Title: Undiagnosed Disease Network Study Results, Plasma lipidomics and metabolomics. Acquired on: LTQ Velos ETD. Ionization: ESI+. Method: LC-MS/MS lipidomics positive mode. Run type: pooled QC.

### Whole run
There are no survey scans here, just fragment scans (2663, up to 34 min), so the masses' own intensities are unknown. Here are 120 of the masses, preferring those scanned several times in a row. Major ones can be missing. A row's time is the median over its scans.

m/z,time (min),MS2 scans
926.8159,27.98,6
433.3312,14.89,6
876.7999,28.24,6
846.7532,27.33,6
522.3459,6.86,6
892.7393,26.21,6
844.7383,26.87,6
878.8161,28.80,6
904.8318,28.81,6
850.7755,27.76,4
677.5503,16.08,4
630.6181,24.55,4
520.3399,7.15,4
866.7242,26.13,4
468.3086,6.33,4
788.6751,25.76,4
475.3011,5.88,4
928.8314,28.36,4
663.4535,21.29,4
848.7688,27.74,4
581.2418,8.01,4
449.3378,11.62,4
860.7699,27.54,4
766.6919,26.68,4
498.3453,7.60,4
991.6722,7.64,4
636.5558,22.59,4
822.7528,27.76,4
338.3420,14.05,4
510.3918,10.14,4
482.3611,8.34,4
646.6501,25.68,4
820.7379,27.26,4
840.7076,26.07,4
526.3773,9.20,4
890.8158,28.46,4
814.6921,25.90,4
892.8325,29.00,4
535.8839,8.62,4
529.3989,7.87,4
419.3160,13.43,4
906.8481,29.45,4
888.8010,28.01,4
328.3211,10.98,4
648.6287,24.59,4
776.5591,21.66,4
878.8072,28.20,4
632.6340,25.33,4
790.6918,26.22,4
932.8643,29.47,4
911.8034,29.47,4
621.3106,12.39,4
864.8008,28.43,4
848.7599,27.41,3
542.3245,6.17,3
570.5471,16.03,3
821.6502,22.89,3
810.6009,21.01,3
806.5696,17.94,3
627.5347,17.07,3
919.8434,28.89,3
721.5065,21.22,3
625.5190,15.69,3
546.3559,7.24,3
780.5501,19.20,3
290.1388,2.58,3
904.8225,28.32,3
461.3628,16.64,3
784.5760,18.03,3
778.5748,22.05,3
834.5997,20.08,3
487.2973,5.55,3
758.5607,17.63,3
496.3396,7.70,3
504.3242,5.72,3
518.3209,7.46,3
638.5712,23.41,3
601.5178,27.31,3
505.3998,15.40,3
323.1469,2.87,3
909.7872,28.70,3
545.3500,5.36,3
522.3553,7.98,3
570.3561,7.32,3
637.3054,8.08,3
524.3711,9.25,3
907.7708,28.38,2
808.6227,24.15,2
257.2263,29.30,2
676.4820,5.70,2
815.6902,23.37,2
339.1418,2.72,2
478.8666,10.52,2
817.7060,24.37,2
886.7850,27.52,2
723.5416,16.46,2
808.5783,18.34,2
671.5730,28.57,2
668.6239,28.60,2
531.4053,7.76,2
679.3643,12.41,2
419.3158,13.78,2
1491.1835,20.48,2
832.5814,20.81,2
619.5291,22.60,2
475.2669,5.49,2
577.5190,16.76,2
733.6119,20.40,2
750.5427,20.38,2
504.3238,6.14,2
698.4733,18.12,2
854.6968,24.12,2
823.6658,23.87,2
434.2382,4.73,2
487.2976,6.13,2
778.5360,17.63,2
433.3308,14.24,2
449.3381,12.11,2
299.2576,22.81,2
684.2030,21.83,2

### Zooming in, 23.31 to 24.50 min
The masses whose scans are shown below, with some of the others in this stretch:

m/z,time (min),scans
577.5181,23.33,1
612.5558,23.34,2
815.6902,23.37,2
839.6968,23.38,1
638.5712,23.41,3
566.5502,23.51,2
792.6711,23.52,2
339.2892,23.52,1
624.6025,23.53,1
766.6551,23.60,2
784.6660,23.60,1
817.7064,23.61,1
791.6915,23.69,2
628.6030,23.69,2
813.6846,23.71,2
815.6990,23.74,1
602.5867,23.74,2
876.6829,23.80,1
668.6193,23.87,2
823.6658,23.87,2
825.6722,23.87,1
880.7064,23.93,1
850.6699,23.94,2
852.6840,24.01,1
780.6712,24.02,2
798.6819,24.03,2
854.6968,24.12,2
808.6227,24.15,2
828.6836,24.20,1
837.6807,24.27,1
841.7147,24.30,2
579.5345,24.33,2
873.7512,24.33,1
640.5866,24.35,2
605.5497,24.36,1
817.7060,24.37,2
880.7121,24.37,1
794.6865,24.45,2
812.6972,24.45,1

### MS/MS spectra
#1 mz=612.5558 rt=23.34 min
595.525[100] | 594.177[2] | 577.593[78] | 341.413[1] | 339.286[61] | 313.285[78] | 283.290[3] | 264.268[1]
Best ion formula, uncertain: C37H74NO5+. Much of the strong signal is not assigned to this ion.

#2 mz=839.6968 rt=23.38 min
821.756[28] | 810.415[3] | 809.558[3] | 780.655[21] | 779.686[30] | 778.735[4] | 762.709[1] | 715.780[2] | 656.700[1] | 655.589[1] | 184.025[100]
Ion formula C49H96N2O6P+; adduct and structure open. This scan alone may not settle the call.

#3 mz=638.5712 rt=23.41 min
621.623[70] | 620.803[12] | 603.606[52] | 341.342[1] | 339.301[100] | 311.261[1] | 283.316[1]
Best ion formula, uncertain: C39H76NO5+. This scan alone may not settle the call. Much of the strong signal is not assigned to this ion.

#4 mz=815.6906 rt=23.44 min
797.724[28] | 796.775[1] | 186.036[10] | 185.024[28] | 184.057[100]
Best ion formula, uncertain: C47H94N2O6P+. What was isolated is the M+2 isotope of that ion.

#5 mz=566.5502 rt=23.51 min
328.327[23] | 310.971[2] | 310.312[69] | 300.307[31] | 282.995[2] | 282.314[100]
Ion formula C36H72NO3+; adduct and structure open.

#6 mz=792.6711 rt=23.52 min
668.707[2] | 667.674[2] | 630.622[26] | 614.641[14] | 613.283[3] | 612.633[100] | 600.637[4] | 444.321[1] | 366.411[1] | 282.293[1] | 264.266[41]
Best ion formula, uncertain: C48H90NO7+.

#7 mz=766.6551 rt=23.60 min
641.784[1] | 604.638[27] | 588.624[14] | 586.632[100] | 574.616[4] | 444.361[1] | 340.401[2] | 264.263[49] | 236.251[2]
Ion formula C46H88NO7+; adduct and structure open. This scan alone may not settle the call.

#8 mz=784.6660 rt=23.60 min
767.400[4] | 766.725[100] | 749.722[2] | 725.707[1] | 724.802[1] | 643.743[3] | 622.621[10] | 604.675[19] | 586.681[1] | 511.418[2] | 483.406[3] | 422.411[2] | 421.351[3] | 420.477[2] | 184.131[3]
Ion formula C46H90NO8+; adduct and structure open. This scan alone may not settle the call. Much of the strong signal is not assigned to this ion.

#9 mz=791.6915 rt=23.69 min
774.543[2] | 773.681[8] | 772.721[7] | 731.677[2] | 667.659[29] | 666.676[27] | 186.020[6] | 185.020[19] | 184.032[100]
Best ion formula, uncertain: C45H94N2O6P+. What was isolated is the M+2 isotope of that ion.

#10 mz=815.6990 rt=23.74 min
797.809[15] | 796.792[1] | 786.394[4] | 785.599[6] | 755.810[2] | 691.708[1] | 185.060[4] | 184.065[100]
A weak lead: SM 42:1;O2, C47H95N2O6P, [M+H]+. Confidence 0.60.

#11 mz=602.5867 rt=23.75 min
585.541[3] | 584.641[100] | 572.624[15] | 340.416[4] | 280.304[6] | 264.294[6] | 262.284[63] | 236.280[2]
Ion formula C40H76NO2+; adduct and structure open. This scan alone may not settle the call. Much of the strong signal is not assigned to this ion.

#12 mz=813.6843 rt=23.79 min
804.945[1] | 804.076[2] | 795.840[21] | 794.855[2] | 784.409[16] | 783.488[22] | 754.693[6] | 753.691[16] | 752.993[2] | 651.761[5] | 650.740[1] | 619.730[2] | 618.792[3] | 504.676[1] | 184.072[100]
Level 3: SM 42:2;O2 | C47H93N2O6P | [M+H]+. Only the total of carbons and double bonds is known.

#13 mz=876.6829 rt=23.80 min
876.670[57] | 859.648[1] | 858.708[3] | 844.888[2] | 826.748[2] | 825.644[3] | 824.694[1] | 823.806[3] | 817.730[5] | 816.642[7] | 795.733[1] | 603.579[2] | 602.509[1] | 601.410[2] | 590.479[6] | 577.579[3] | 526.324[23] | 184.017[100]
Best ion formula, uncertain: C52H95NO7P+. This scan alone may not settle the call.

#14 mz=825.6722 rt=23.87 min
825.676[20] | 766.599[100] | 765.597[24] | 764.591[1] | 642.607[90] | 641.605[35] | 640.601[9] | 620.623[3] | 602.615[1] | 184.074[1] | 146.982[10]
A weak lead: SM 41:1;O2, C46H93N2O6P, [M+Na]+. What was isolated is the M+2 isotope of that ion. Confidence 0.61.

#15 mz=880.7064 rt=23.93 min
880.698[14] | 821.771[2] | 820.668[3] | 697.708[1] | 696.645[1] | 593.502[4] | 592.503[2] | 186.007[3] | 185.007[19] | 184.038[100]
Best ion formula, uncertain: C52H97NO7P+. What was isolated is the M+2 isotope of that ion.

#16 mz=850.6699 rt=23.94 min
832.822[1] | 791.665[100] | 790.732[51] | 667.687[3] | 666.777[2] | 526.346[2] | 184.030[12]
Best ion formula, uncertain: C50H93NO7P+. This scan alone may not settle the call. Confidence 0.72.
Peak assignments:
- 791.665: C49H92O5P+ (loss of CHNO2)

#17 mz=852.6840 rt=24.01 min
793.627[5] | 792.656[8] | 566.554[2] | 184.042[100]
Ion formula C50H95NO7P+; adduct and structure open. This scan alone may not settle the call.

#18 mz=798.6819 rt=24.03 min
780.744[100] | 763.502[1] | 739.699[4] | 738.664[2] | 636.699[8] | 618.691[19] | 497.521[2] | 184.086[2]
Ion formula C47H92NO8+; adduct and structure open. This scan alone may not settle the call. Much of the strong signal is not assigned to this ion.

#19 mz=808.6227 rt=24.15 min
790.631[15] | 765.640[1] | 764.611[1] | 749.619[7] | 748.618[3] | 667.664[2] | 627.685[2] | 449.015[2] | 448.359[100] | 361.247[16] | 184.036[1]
Ion formula C47H87NO7P+; adduct and structure open. This scan alone may not settle the call.

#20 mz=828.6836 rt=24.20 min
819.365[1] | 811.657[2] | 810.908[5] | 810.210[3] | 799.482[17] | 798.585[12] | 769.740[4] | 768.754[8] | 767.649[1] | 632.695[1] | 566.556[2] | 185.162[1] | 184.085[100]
Best ion formula, uncertain: C48H95NO7P+. This scan alone may not settle the call. Confidence 0.79.

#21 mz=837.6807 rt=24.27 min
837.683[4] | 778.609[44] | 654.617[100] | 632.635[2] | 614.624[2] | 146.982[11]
Likely the lipid SM 42:1;O2 (C47H95N2O6P, [M+Na]+). Confidence 0.83.
Peak assignments:
- 146.982: C2H5NaO4P+
- 778.609: C44H86NNaO6P+ (loss of C3H9N)
- 837.683: C47H95N2NaO6P+ (precursor)

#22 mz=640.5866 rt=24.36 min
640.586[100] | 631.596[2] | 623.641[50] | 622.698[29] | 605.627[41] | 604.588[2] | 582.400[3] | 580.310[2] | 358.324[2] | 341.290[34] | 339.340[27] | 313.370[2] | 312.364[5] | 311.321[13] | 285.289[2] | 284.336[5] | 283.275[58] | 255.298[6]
Best ion formula, uncertain: C39H78NO5+. This scan alone may not settle the call. Much of the strong signal is not assigned to this ion.

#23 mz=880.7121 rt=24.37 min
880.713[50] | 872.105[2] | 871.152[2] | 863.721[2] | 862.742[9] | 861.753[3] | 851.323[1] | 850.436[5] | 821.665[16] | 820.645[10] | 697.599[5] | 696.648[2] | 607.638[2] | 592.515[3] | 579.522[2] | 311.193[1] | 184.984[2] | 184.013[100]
Likely the lipid PC O-44:4 (C52H98NO7P, [M+H]+). This scan alone may not settle the call. Confidence 0.79.
Peak assignments:
- 821.665: C49H92NO6P+•
- 880.713: C52H99NO7P+ (precursor)

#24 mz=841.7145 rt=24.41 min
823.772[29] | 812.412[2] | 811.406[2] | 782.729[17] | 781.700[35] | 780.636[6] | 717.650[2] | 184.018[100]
Best ion formula, uncertain: C49H98N2O6P+. This scan alone may not settle the call.

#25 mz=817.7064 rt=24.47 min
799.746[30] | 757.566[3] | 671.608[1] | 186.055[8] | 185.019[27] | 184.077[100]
Best ion formula, uncertain: C47H96N2O6P+. What was isolated is the M+2 isotope of that ion.

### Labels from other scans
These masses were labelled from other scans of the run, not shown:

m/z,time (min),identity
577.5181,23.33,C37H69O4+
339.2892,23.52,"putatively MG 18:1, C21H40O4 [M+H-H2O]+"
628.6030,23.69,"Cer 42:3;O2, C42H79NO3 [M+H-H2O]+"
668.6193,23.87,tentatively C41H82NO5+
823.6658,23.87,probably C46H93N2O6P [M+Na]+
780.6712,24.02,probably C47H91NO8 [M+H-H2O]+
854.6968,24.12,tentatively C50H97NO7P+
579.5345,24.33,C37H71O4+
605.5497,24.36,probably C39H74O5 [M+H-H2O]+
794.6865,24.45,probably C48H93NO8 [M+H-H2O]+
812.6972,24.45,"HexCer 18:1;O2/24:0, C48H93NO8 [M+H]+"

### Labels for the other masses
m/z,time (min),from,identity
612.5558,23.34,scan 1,tentatively C37H74NO5+ (the spectrum may be mixed)
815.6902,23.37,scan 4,perhaps an isotope peak of C47H94N2O6P+
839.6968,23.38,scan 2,probably C49H96N2O6P+
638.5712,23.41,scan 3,tentatively C39H76NO5+ (the spectrum may be mixed)
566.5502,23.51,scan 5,probably C36H72NO3+
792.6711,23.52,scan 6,tentatively C48H90NO7+
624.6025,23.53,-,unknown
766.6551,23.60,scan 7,probably C46H88NO7+
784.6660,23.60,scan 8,probably C46H90NO8+ (the spectrum may be mixed)
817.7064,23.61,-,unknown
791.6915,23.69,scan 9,perhaps an isotope peak of C45H94N2O6P+
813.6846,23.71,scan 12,"SM 42:2;O2, C47H93N2O6P [M+H]+"
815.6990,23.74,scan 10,"tentatively SM 42:1;O2, C47H95N2O6P [M+H]+"
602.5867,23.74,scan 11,probably C40H76NO2+ (the spectrum may be mixed)
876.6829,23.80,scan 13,tentatively C52H95NO7P+
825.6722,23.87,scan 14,perhaps an isotope peak of C46H93N2NaO6P+
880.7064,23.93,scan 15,perhaps an isotope peak of C52H97NO7P+
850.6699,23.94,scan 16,tentatively C50H93NO7P+
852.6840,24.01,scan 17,probably C50H95NO7P+
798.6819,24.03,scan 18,probably C47H92NO8+ (the spectrum may be mixed)
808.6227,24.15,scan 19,probably C47H87NO7P+
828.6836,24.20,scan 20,tentatively C48H95NO7P+
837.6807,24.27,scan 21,"likely SM 42:1;O2, C47H95N2O6P [M+Na]+"
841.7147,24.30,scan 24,tentatively C49H98N2O6P+
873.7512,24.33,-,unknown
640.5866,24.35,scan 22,tentatively C39H78NO5+ (the spectrum may be mixed)
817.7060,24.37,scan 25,perhaps an isotope peak of C47H96N2O6P+
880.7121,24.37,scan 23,"likely PC O-44:4, C52H98NO7P [M+H]+"